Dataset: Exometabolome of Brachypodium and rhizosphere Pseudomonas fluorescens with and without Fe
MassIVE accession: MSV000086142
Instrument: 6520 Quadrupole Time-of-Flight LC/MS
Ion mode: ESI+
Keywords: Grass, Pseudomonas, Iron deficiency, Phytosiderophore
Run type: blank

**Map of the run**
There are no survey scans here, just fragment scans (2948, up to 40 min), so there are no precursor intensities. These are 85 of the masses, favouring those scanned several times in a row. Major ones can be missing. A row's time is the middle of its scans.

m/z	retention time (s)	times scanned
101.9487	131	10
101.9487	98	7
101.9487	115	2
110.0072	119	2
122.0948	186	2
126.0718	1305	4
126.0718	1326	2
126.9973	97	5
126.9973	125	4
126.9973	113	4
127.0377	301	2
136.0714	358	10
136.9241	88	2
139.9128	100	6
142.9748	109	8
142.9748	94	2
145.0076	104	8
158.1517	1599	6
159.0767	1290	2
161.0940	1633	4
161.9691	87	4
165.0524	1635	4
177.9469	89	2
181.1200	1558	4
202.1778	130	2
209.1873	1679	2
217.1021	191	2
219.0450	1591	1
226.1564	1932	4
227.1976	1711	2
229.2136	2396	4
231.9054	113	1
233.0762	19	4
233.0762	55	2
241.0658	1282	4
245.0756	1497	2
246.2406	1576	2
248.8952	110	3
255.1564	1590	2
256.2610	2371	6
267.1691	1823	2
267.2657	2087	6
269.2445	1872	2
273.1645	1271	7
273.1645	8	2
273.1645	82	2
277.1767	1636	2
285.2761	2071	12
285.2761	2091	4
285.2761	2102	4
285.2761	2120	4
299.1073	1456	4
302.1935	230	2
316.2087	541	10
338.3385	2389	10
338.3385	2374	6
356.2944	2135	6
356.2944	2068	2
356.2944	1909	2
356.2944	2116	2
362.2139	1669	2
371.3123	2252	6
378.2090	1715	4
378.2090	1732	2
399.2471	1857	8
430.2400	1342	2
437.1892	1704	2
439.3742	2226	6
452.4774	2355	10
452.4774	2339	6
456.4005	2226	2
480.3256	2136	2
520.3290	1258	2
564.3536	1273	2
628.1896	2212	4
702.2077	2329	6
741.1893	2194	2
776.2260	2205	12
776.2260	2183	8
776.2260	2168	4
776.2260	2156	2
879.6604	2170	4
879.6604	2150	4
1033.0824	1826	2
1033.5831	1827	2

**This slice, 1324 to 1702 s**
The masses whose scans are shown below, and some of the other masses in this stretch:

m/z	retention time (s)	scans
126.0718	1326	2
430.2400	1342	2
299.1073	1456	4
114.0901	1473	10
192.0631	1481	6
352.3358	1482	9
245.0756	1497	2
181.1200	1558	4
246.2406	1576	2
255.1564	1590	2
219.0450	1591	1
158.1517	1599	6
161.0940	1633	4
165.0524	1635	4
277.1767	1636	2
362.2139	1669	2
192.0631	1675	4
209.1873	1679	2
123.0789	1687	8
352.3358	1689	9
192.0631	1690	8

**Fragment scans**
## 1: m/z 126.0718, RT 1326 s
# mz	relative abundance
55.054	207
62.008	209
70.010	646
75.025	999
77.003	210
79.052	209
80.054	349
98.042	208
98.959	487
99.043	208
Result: Reads as inorganic or metal-containing ion. A better scan would help confirm this. Confidence 0.76.

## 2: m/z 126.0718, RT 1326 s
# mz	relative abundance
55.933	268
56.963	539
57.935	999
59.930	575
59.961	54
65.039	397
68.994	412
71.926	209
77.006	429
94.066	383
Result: Reads as inorganic or metal-containing ion. A better scan would help confirm this. Confidence 0.76.

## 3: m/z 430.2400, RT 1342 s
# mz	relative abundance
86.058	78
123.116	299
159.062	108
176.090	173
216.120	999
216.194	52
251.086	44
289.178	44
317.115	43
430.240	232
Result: Tentatively COC(=O)CCC(=O)OCCN1C(C)(C)CC(OC(=O)CCC(=O)OC)CC1(C)C (C21H35NO8, [M+H]+). A better scan would help confirm this. Confidence 0.70.
Fragment ions:
123.116 C9H15+
176.090 C7H14NO4+
216.120 C10H18NO4+
216.194 C12H26NO2+
289.178 C18H25O3+
430.240 C21H36NO8+ precursor
Structure candidates for C21H35NO8 [M+H]+, most likely first:
0.70 COC(=O)CCC(=O)OCCN1C(C)(C)CC(OC(=O)CCC(=O)OC)CC1(C)C
0.30 something else

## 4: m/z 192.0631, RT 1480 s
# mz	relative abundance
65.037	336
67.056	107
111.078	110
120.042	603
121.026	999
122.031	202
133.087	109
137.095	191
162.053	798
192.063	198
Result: Ion formula probably C10H10NO3+. A better scan would help confirm this. Some main peaks are unassigned, so the spectrum may be mixed.

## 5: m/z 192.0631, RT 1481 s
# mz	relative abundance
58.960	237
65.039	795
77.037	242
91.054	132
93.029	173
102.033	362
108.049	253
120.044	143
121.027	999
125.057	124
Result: Ion formula probably C10H10NO3+. Confidence 0.57.
Fragment ions:
65.039 C5H5+
77.037 C6H5+
91.054 C7H7+
102.033 C7H4N+ (C3H6O3 lost)
120.044 C7H6NO+ (C3H4O2 lost)
121.027 C7H5O2+ (C3H5NO lost)

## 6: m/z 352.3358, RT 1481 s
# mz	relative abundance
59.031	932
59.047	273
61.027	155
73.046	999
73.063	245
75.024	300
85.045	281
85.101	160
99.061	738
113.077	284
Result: By mass alone: 85.101 C6H13+, 61.027 C2H5O2+.

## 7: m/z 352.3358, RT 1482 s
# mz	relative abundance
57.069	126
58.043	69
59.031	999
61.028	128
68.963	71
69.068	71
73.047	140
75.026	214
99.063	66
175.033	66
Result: By mass alone: 69.068 C5H9+, 61.028 C2H5O2+, 57.069 C4H9+.

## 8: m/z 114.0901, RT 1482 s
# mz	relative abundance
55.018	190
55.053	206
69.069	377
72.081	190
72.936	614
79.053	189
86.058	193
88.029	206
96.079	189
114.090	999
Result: Likely formula C6H11NO ([M+H]+, ion C6H12NO+). Confidence 0.83.
Fragment ions:
55.018 C3H3O+ (C3H9N lost)
55.053 C4H7+ (C2H5NO lost)
69.069 C5H9+ (CH3NO lost)
72.081 C4H10N+ (C2H2O lost)
79.053 C6H7+ (H2O + NH3 lost)
86.058 C4H8NO+ (C2H4 lost)
96.079 C6H10N+ (H2O lost)
114.090 C6H12NO+ precursor
Structure candidates, most likely first:
0.11 Caprolactam, OC1=NCCCCC1 as [M+H]+
0.06 Leucine, CC(C)CC(N)C(=O)O as [M+H-H2O]+
0.83 something else

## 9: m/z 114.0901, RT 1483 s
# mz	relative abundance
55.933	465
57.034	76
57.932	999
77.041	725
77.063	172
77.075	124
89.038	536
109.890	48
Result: Composition C6H12NO+; not identified further. A better scan would help confirm this. Some main peaks are unassigned, so the spectrum may be mixed.

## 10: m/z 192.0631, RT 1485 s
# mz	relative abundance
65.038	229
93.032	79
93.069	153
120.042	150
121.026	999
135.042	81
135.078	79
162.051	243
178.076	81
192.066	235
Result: Ion formula probably C10H10NO3+. A better scan would help confirm this.

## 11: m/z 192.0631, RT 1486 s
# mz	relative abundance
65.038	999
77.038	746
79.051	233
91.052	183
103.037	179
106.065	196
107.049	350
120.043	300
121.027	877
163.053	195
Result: Likely formula C10H9NO3 ([M+H]+, ion C10H10NO3+). Confidence 0.79.
Fragment ions:
65.038 C5H5+
77.038 C6H5+
103.037 C4H7O3+ (C6H3N lost)
106.065 C7H8N+ (C3H2O3 lost)
107.049 C7H7O+ (C3H3NO2 lost)
120.043 C7H6NO+ (C3H4O2 lost)
121.027 C7H5O2+ (C3H5NO lost)

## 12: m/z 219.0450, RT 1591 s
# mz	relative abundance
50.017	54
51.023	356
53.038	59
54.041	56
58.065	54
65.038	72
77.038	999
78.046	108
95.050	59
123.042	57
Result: [M+H]+ of C12H10O2S, probably Diphenylsulfone, O=S(=O)(c1ccccc1)c1ccccc1. Confidence 0.87. Class: Benzene and substituted derivatives.
Fragment ions:
51.023 C4H3+
53.038 C4H5+
65.038 C5H5+
77.038 C6H5+ phenyl
78.046 C6H6+•
123.042 C7H7O2+ (C5H4S lost)
Structure candidates for C12H10O2S [M+H]+, most likely first:
0.87 Diphenylsulfone, O=S(=O)(c1ccccc1)c1ccccc1
0.13 something else

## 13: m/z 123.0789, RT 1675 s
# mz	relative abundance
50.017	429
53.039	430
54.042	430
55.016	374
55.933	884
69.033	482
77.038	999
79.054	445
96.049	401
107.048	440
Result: Ion formula probably C8H11O+. Some main peaks are unassigned, so the spectrum may be mixed.

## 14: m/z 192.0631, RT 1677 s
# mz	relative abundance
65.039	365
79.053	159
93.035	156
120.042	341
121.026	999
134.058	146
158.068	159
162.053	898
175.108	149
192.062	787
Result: Precursor loses CH2O to 162.053. By mass alone: 65.039 C5H5+.

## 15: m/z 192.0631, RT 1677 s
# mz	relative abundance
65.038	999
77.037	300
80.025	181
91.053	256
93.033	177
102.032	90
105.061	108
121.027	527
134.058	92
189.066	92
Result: Ion formula probably C10H10NO3+. The call may need more than this one scan. Confidence 0.68.
Fragment ions:
65.038 C5H5+
77.037 C6H5+
80.025 C5H4O+•
91.053 C7H7+
93.033 C6H5O+ (C4H5NO2 lost)
102.032 C7H4N+ (C3H6O3 lost)
121.027 C7H5O2+ (C3H5NO lost)
134.058 C8H8NO+ (C2H2O2 lost)

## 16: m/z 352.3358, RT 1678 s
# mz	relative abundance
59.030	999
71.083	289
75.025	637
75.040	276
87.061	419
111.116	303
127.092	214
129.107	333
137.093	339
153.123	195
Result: By mass alone: 111.116 C8H15+.

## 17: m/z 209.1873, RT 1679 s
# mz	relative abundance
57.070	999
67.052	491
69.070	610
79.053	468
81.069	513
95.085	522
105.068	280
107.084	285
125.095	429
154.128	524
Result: Ion formula probably C14H25O+.

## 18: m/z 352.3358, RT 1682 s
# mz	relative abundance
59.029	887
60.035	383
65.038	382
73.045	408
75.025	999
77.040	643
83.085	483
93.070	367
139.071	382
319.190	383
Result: By mass alone: 93.070 C7H9+, 83.085 C6H11+, 65.038 C5H5+.

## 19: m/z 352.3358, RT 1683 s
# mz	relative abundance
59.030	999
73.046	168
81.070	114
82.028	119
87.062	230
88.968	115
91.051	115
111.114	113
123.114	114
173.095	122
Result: By mass alone: 82.028 C4H4NO+, 81.070 C6H9+.

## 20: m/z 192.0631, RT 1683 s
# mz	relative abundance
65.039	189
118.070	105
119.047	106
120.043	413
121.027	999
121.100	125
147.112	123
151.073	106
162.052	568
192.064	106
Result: Precursor loses CH2O to 162.052. By mass alone: 65.039 C5H5+.

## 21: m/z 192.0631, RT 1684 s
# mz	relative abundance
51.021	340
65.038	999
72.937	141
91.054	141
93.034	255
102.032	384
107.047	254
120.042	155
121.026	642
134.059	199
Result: Ion formula probably C10H10NO3+. The call may need more than this one scan. Confidence 0.59.
Fragment ions:
65.038 C5H5+
91.054 C7H7+
93.034 C6H5O+ (C4H5NO2 lost)
102.032 C7H4N+ (C3H6O3 lost)
134.059 C8H8NO+ (C2H2O2 lost)

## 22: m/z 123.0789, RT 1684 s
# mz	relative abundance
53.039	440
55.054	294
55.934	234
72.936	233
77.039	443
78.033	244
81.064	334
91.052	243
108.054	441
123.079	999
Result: Ion formula probably C8H11O+. Some main peaks are unassigned, so the spectrum may be mixed.

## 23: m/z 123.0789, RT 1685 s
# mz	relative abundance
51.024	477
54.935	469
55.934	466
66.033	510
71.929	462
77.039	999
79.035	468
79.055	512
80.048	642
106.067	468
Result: Ion formula probably C8H11O+. Some main peaks are unassigned, so the spectrum may be mixed.

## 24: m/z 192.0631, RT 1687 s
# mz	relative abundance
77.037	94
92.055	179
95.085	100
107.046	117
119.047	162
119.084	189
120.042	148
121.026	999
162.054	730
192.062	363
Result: Ion formula probably C10H10NO3+. Some main peaks are unassigned, so the spectrum may be mixed.

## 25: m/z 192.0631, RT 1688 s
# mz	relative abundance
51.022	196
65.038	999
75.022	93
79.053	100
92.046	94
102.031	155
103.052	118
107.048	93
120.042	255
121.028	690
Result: Ion formula probably C10H10NO3+. Confidence 0.57.
Fragment ions:
51.022 C4H3+
65.038 C5H5+
79.053 C6H7+
107.048 C7H7O+ (C3H3NO2 lost)
121.028 C7H5O2+ (C3H5NO lost)

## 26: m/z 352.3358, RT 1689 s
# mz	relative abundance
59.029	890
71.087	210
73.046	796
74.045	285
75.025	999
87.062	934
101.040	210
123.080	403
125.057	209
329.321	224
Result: By mass alone: 123.080 C8H11O+.

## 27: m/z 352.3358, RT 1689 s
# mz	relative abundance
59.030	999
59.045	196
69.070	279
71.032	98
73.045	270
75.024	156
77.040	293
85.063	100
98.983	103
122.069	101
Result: By mass alone: 69.070 C5H9+.

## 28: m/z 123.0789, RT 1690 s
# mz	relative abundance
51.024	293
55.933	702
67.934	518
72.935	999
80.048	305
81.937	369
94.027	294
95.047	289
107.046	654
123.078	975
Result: Ion formula probably C8H11O+. A better scan would help confirm this. Some main peaks are unassigned, so the spectrum may be mixed.

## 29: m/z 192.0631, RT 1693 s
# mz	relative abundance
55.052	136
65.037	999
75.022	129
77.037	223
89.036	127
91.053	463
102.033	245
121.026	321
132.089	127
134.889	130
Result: Likely formula C10H9NO3 ([M+H]+, ion C10H10NO3+). A better scan would help confirm this. Confidence 0.73.
Fragment ions:
65.037 C5H5+
77.037 C6H5+
91.053 C7H7+
102.033 C7H4N+ (C3H6O3 lost)

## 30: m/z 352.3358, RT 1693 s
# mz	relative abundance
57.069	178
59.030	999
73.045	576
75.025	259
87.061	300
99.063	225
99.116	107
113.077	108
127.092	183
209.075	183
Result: By mass alone: 99.116 C7H15+, 57.069 C4H9+.

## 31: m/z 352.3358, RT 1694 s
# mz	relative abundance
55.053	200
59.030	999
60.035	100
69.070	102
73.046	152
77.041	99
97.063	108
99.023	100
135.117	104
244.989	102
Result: By mass alone: 135.117 C10H15+, 69.070 C5H9+, 55.053 C4H7+.

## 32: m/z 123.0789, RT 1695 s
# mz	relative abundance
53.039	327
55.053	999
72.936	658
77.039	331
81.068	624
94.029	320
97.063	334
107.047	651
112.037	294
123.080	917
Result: Composition C8H11O+; not identified further. A better scan would help confirm this.

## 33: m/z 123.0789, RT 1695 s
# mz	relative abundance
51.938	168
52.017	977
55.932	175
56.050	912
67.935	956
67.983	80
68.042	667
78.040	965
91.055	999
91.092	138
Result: Composition C8H11O+; not identified further. A better scan would help confirm this. Some main peaks are unassigned, so the spectrum may be mixed.

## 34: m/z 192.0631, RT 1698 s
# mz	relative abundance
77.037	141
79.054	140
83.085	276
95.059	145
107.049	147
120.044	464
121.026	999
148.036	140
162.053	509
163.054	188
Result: Likely formula C10H9NO3 ([M+H]+, ion C10H10NO3+). A better scan would help confirm this. Confidence 0.77.
Fragment ions:
77.037 C6H5+
79.054 C6H7+
120.044 C7H6NO+ (C3H4O2 lost)
121.026 C7H5O2+ (C3H5NO lost)
162.053 C9H8NO2+ (CH2O lost)

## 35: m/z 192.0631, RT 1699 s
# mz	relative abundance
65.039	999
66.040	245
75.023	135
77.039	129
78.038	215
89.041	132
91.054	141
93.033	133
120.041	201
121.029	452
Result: Ion formula probably C10H10NO3+. A better scan would help confirm this.

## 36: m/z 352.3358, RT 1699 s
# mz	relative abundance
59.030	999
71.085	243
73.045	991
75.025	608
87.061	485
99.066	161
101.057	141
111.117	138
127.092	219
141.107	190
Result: By mass alone: 111.117 C8H15+, 71.085 C5H11+.

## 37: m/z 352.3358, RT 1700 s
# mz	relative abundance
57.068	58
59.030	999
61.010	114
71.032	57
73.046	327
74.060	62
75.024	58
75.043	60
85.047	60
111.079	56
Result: By mass alone: 75.043 C3H7O2+, 74.060 C3H8NO+.

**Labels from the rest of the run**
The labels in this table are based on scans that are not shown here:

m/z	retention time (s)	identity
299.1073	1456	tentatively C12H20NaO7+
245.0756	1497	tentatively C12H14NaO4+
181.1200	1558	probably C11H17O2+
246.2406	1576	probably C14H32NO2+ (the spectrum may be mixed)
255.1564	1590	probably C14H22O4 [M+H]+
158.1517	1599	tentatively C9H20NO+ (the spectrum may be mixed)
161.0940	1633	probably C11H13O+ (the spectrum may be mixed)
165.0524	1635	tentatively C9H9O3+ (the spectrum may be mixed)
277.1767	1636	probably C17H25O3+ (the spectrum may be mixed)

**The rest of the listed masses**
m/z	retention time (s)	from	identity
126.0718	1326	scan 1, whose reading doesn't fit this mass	unassigned
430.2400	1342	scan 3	tentatively COC(=O)CCC(=O)OCCN1C(C)(C)CC(OC(=O)CCC(=O)OC)CC1(C)C, C21H35NO8 [M+H]+, usually a lab contaminant
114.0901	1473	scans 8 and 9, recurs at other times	probably C6H11NO [M+H]+ (perhaps background, or a peak's tail)
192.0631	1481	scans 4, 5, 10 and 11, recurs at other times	probably C10H9NO3 [M+H]+ (perhaps background, or a peak's tail)
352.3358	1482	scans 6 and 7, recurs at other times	unassigned (perhaps background, or a peak's tail)
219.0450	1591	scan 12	likely Diphenylsulfone, C12H10O2S [M+H]+, usually a lab contaminant
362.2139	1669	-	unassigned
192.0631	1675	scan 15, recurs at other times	tentatively C10H10NO3+ (perhaps background, or a peak's tail)
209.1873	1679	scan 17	tentatively C14H25O+
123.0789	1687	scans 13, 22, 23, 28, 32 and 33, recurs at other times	tentatively C8H11O+ (the spectrum may be mixed) (perhaps background, or a peak's tail)
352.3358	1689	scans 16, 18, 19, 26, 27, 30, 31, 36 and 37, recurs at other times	unassigned (perhaps background, or a peak's tail)
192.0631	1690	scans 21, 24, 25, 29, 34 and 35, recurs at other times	probably C10H9NO3 [M+H]+ (perhaps background, or a peak's tail)